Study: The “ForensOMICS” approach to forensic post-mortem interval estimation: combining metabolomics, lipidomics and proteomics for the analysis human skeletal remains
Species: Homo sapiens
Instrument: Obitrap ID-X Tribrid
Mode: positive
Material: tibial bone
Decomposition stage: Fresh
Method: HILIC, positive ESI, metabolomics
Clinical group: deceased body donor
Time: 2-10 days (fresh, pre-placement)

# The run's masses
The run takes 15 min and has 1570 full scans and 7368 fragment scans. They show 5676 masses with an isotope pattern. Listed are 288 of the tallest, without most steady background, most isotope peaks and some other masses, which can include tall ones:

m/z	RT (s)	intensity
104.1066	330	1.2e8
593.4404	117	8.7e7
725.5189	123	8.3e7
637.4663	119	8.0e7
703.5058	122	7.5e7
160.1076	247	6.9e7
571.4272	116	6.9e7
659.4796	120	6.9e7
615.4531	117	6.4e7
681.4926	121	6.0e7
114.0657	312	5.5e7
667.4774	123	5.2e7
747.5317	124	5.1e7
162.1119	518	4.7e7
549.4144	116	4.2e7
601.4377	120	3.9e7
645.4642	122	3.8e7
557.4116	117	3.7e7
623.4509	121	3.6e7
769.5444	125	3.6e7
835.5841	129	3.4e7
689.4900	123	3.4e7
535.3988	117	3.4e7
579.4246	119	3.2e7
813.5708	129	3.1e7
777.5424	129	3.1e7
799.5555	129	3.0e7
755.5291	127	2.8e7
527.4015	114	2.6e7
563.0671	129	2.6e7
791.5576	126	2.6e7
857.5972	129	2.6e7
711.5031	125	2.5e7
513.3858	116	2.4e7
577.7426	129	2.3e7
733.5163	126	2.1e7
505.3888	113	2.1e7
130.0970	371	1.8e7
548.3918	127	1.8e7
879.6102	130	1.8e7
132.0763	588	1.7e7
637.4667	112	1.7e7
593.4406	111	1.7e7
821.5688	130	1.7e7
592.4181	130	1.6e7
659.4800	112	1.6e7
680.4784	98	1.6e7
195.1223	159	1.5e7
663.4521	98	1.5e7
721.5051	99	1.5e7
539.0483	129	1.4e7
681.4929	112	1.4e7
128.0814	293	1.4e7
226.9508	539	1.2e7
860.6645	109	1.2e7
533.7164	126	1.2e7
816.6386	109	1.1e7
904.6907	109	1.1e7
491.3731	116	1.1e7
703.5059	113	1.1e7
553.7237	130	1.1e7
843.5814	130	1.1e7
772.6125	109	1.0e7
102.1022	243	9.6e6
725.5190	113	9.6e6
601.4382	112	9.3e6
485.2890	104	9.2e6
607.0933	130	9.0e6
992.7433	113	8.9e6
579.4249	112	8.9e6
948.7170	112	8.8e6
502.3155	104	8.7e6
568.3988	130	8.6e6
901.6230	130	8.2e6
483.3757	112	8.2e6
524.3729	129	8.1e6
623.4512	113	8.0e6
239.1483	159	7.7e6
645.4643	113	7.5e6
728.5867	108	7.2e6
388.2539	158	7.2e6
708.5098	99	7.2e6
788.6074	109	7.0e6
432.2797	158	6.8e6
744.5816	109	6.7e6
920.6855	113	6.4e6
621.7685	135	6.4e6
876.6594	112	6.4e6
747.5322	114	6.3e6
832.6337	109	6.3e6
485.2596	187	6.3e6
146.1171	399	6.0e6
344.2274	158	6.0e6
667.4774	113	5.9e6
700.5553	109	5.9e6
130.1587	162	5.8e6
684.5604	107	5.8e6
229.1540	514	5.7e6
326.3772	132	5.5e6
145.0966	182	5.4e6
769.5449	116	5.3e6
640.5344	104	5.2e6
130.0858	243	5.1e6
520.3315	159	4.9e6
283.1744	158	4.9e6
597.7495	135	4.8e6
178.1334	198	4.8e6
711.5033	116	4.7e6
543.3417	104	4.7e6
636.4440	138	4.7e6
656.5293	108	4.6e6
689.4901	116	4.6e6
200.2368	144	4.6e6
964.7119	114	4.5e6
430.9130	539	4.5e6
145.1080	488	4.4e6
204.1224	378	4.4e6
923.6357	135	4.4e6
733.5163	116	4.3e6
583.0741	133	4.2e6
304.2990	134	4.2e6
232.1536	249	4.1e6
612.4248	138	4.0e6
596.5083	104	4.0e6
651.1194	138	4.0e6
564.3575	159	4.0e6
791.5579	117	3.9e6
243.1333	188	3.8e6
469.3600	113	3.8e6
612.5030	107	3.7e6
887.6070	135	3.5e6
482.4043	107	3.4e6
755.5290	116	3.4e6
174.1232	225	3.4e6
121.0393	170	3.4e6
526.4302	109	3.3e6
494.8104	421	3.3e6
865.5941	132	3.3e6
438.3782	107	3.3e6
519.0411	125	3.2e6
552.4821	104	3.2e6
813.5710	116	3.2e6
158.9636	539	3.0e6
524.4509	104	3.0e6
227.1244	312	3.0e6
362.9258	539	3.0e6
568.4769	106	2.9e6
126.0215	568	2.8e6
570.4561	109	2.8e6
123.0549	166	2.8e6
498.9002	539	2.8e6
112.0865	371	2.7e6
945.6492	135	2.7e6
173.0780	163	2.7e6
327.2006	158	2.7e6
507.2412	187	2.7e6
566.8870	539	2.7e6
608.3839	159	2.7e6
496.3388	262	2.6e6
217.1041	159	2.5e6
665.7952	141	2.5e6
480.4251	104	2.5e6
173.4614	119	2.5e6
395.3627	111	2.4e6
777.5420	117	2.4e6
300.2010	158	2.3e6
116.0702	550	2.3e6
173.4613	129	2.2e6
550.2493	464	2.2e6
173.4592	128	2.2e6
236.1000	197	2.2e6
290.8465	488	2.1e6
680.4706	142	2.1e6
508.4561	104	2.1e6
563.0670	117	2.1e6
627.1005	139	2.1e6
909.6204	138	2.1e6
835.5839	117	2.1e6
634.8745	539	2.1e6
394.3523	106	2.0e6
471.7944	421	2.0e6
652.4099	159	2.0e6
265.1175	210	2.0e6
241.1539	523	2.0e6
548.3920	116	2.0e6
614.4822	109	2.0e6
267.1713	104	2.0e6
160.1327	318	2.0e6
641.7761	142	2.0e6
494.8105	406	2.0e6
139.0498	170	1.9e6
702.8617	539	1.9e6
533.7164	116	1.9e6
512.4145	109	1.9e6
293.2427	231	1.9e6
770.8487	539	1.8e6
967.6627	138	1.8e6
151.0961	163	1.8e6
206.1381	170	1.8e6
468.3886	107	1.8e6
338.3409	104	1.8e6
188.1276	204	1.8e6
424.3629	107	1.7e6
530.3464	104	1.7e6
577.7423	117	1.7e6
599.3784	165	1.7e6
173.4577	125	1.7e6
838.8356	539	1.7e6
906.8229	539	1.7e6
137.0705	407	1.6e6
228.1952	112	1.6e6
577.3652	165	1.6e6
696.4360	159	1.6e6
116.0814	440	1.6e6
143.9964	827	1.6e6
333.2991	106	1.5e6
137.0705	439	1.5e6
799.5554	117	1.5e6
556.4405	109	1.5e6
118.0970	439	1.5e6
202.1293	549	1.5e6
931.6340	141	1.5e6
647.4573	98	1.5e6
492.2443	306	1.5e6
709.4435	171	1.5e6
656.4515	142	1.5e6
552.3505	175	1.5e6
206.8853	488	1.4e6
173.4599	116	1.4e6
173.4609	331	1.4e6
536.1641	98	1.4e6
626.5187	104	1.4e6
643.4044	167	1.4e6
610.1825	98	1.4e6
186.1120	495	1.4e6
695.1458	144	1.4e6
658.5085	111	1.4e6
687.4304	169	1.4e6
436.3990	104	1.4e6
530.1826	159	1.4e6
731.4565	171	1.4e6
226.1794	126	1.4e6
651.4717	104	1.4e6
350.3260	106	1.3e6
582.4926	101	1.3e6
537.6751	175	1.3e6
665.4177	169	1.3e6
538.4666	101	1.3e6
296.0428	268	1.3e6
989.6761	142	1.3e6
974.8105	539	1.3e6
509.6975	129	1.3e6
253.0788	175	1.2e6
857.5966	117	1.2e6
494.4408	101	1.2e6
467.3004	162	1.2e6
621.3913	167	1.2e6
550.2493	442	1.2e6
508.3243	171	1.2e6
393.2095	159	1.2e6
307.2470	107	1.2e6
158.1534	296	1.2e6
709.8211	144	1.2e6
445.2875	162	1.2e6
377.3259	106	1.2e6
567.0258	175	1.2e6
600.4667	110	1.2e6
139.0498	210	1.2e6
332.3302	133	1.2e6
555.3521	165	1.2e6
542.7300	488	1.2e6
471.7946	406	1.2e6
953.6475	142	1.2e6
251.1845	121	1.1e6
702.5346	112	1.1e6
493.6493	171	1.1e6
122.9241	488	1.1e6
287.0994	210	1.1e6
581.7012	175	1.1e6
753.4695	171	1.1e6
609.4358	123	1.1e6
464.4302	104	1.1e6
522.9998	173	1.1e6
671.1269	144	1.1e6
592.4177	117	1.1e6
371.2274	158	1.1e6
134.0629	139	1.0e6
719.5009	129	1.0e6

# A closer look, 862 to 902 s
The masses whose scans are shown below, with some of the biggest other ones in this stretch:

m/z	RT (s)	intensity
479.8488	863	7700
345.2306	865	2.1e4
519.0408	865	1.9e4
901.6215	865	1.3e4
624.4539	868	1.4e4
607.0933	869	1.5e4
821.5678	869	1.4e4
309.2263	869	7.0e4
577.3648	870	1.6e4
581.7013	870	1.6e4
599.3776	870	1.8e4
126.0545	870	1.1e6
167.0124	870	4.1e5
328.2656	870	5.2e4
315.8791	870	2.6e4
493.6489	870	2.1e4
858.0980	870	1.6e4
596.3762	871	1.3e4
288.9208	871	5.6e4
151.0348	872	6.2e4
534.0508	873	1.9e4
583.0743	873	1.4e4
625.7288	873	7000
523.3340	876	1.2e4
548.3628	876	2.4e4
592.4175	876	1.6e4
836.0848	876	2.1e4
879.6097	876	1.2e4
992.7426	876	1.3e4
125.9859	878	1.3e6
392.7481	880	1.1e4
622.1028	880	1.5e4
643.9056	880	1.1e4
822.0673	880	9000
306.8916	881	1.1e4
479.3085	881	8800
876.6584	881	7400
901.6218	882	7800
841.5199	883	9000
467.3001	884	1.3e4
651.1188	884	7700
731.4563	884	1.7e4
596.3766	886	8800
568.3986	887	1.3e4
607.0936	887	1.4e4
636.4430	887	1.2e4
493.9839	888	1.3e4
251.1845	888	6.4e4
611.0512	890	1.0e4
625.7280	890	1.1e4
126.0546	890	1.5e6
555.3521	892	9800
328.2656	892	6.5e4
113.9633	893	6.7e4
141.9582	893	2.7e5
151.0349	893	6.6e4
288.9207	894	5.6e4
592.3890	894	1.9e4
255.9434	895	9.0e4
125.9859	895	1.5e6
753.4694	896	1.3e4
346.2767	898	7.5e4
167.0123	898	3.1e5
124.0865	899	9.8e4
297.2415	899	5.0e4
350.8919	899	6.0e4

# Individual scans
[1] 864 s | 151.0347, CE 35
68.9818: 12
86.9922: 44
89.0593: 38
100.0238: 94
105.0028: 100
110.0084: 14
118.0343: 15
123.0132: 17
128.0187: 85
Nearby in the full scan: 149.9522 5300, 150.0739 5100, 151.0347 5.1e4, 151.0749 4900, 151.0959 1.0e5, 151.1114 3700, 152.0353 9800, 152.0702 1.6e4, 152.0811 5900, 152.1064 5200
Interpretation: Likely magnesium adduct ion: MgC5H7N2O2+. The spectrum may be mixed.

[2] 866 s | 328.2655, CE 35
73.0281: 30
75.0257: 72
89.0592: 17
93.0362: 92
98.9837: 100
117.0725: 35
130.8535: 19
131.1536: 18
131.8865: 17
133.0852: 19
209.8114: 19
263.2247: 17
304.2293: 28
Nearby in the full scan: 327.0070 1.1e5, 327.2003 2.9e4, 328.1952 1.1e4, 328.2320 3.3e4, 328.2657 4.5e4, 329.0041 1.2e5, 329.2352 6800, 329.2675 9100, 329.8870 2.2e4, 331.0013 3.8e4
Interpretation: Unassigned.

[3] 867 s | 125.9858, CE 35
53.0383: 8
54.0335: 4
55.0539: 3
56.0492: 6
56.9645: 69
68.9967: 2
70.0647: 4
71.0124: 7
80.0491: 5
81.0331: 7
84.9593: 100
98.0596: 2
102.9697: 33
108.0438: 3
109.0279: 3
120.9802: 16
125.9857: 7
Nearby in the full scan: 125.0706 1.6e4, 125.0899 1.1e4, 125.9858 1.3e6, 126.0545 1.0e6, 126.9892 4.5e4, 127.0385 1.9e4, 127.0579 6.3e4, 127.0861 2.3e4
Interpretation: Likely calcium adduct ion: CaC3H4NO2+.

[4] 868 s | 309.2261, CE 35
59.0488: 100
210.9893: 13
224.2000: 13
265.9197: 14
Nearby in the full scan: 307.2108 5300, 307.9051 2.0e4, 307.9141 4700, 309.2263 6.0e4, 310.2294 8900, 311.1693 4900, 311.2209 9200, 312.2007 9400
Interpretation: [M+H]+ of C15H32O6; best candidate, uncertain: PPG (5), CC(O)COC(C)COC(C)COC(C)COC(C)CO.
Peak assignments: 59.0488 C3H7O+
Possible structures for C15H32O6 [M+H]+ (probability): 0.51 PPG (5), CC(O)COC(C)COC(C)COC(C)COC(C)CO | 0.49 not listed

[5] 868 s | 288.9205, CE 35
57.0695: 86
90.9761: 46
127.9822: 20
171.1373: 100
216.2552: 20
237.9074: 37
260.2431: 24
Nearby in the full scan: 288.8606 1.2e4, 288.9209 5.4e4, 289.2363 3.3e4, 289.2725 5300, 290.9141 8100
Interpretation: No annotation.

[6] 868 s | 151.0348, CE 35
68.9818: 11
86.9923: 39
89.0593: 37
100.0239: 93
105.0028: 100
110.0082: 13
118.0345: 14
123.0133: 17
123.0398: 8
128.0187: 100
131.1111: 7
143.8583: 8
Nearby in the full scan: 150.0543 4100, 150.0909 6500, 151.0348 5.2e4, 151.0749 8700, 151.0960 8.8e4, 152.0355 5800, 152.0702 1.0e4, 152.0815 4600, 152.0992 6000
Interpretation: Likely magnesium adduct ion: MgC5H7N2O2+. The spectrum may be mixed.

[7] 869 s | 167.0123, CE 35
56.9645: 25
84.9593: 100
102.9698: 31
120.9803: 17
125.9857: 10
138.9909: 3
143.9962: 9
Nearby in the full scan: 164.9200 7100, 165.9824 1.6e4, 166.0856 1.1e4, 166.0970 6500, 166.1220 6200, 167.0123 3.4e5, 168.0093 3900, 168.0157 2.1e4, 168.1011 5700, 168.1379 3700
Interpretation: Reads as inorganic or metal-containing ion.

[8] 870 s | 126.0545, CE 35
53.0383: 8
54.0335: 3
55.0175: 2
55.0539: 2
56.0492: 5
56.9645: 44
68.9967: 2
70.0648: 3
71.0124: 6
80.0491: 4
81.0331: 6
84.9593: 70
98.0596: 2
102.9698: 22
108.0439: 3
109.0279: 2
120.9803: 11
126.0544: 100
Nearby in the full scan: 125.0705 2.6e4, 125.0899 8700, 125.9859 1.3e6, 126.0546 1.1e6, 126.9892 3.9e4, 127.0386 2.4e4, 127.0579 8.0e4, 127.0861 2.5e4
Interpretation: Composition C6H8NO2+; not identified further. Some main peaks are unassigned, so the spectrum may be mixed. The spectrum may be mixed.

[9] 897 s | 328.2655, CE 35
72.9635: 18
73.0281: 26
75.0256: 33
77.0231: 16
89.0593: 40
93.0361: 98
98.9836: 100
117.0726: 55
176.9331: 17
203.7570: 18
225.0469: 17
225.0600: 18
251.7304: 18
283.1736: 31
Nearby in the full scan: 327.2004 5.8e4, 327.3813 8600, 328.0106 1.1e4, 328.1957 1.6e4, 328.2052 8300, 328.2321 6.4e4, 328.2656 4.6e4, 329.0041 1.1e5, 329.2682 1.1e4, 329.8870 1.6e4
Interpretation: Not annotated. The spectrum may be mixed.

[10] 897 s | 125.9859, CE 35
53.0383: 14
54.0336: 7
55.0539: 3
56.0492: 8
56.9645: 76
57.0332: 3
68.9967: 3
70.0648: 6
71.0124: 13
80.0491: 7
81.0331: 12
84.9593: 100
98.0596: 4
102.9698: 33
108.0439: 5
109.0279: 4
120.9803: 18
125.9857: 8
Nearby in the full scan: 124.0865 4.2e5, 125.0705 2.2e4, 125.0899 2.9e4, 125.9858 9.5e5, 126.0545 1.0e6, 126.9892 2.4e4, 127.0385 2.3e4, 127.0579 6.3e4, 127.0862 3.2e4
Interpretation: Likely calcium adduct ion: CaC3H4NO2+. The spectrum may be mixed.

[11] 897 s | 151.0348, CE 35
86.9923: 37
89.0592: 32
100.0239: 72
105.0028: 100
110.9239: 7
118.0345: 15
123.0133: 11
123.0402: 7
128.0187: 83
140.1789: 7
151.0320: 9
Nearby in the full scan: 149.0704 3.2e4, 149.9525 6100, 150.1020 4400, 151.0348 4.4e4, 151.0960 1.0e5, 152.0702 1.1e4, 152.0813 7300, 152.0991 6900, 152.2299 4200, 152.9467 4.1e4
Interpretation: Likely magnesium adduct ion: MgC5H7N2O2+. The spectrum may be mixed.

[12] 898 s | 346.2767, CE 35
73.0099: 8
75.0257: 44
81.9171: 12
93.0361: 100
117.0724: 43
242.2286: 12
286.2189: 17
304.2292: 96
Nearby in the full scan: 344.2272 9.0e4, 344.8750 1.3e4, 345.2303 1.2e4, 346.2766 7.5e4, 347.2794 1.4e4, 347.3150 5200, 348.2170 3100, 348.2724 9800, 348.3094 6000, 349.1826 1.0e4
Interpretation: Losses from the precursor: C3H6 to 304.2292. Tentative formulas, best first: C19H40NO2S+ 0.40.

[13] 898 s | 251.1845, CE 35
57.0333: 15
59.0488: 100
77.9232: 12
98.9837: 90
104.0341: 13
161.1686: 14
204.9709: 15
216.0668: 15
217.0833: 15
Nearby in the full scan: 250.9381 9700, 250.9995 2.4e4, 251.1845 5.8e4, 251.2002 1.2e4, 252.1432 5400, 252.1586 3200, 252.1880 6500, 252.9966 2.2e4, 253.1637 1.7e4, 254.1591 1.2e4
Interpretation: Composition C12H27O5+; not identified further. This scan alone may not settle the call. Some main peaks are unassigned, so the spectrum may be mixed.

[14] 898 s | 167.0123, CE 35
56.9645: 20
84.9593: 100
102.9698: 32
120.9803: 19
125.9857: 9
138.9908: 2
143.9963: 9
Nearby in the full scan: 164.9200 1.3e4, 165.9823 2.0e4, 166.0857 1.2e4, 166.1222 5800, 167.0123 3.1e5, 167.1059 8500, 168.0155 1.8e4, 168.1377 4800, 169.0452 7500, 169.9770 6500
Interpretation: Reads as inorganic or metal-containing ion.

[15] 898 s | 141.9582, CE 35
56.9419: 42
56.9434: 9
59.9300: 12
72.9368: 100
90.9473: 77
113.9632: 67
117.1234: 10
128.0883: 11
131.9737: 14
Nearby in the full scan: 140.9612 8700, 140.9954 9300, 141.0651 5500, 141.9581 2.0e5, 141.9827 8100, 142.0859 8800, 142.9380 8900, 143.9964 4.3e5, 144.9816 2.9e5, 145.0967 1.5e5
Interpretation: Reads as inorganic or metal-containing ion.

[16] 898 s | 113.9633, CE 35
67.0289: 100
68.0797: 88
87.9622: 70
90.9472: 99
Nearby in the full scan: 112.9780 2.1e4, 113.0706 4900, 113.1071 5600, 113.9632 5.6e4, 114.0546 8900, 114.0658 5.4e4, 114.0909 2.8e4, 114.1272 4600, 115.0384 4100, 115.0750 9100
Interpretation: Likely iron adduct ion: FeC2H4NO+. This scan alone may not settle the call. The spectrum may be mixed.

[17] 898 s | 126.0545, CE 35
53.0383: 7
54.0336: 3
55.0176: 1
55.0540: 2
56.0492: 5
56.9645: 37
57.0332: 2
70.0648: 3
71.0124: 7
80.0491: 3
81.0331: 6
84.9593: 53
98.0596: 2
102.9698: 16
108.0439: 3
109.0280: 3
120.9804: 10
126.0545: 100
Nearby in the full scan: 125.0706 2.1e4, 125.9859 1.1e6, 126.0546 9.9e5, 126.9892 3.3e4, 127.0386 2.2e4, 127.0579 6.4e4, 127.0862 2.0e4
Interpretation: Composition C6H8NO2+; not identified further. Some main peaks are unassigned, so the spectrum may be mixed. The spectrum may be mixed.

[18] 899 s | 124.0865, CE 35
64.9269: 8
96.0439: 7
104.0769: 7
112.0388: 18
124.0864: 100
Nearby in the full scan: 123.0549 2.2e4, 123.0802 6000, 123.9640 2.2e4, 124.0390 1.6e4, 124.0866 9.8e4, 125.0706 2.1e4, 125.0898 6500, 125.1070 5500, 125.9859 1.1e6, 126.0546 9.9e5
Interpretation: Tentative composition C6H10N3+.

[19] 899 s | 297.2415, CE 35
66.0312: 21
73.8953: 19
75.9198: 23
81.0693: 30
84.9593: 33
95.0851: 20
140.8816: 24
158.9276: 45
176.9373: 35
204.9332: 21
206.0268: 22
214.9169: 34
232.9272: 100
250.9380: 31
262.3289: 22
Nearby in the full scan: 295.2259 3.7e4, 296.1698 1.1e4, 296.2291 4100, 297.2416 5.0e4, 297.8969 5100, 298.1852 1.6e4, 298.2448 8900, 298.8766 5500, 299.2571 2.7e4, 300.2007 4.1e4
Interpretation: Reads as inorganic or metal-containing ion.

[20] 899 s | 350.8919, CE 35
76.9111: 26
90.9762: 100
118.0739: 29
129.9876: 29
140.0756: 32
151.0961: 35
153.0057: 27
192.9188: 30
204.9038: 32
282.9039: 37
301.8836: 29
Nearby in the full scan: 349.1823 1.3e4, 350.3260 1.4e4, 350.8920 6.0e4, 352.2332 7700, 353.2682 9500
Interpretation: Reads as inorganic or metal-containing ion. This scan alone may not settle the call.

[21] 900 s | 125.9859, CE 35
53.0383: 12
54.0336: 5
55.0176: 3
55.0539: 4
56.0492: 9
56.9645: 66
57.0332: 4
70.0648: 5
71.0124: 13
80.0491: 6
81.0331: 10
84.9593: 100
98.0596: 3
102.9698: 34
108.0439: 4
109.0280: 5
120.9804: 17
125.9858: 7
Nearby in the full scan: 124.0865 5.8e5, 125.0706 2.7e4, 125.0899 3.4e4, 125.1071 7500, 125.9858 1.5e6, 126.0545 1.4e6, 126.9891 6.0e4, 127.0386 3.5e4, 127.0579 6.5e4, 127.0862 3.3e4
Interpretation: Likely calcium adduct ion: CaC3H4NO2+. The spectrum may be mixed.

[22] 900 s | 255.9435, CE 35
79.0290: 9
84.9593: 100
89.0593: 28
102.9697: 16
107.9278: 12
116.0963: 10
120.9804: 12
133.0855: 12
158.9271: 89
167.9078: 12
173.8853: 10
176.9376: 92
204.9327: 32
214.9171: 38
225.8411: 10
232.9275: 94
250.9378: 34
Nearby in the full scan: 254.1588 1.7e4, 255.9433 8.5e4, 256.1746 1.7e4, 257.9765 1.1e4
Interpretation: Reads as inorganic or metal-containing ion.

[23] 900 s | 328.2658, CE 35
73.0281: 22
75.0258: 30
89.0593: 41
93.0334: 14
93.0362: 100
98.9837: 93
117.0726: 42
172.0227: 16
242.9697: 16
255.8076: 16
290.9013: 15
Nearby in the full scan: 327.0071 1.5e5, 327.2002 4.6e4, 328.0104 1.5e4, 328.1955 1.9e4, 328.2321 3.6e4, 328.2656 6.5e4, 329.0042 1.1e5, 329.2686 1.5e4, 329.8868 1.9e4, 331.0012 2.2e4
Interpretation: No annotation. The spectrum may be mixed.

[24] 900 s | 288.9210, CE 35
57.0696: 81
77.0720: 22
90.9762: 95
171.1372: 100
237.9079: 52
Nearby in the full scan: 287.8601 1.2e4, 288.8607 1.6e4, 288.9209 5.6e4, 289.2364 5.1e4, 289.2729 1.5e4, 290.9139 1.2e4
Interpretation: No annotation. The spectrum may be mixed.

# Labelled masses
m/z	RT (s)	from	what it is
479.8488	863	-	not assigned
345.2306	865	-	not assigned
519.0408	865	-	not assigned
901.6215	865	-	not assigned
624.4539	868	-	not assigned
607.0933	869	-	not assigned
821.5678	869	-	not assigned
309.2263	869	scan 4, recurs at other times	tentatively PPG (5), C15H32O6 [M+H]+, usually a lab contaminant (perhaps background, or a peak's tail)
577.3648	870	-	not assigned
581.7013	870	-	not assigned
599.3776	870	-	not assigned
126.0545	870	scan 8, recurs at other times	probably C6H8NO2+ (the spectrum may be mixed) (perhaps background, or a peak's tail)
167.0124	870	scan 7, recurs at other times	probably an inorganic or metal-containing ion (perhaps background, or a peak's tail)
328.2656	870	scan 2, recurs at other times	not assigned (perhaps background, or a peak's tail)
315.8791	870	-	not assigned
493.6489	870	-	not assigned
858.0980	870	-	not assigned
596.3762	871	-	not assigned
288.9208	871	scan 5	not assigned
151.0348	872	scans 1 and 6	probably a magnesium adduct ion
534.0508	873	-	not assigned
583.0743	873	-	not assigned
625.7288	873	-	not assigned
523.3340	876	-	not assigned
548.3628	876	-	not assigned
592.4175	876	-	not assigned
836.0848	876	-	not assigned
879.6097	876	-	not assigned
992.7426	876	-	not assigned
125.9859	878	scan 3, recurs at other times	probably a calcium adduct ion (perhaps background, or a peak's tail)
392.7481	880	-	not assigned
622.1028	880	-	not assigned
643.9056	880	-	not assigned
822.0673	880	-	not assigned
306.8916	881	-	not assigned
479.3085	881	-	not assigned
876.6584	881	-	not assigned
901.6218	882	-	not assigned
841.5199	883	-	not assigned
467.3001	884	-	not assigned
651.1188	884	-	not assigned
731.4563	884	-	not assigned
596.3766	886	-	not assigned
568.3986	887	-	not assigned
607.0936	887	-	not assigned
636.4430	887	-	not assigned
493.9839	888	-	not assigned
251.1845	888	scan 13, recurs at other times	probably C12H27O5+ (the spectrum may be mixed) (perhaps background, or a peak's tail)
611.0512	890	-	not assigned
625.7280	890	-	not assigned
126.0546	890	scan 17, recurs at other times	probably C6H8NO2+ (the spectrum may be mixed) (perhaps background, or a peak's tail)
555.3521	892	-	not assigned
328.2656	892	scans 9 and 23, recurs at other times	not assigned (perhaps background, or a peak's tail)
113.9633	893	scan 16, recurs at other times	probably an iron adduct ion (perhaps background, or a peak's tail)
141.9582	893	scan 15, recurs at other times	probably an inorganic or metal-containing ion (perhaps background, or a peak's tail)
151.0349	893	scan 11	probably a magnesium adduct ion
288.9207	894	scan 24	not assigned
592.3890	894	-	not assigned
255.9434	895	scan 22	probably an inorganic or metal-containing ion
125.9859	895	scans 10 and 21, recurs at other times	probably a calcium adduct ion (perhaps background, or a peak's tail)
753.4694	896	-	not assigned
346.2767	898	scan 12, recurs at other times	not assigned (perhaps background, or a peak's tail)
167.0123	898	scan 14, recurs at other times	probably an inorganic or metal-containing ion (perhaps background, or a peak's tail)
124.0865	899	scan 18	tentatively C6H10N3+
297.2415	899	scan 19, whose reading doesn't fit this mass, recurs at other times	not assigned (perhaps background, or a peak's tail)
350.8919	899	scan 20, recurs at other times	probably an inorganic or metal-containing ion (perhaps background, or a peak's tail)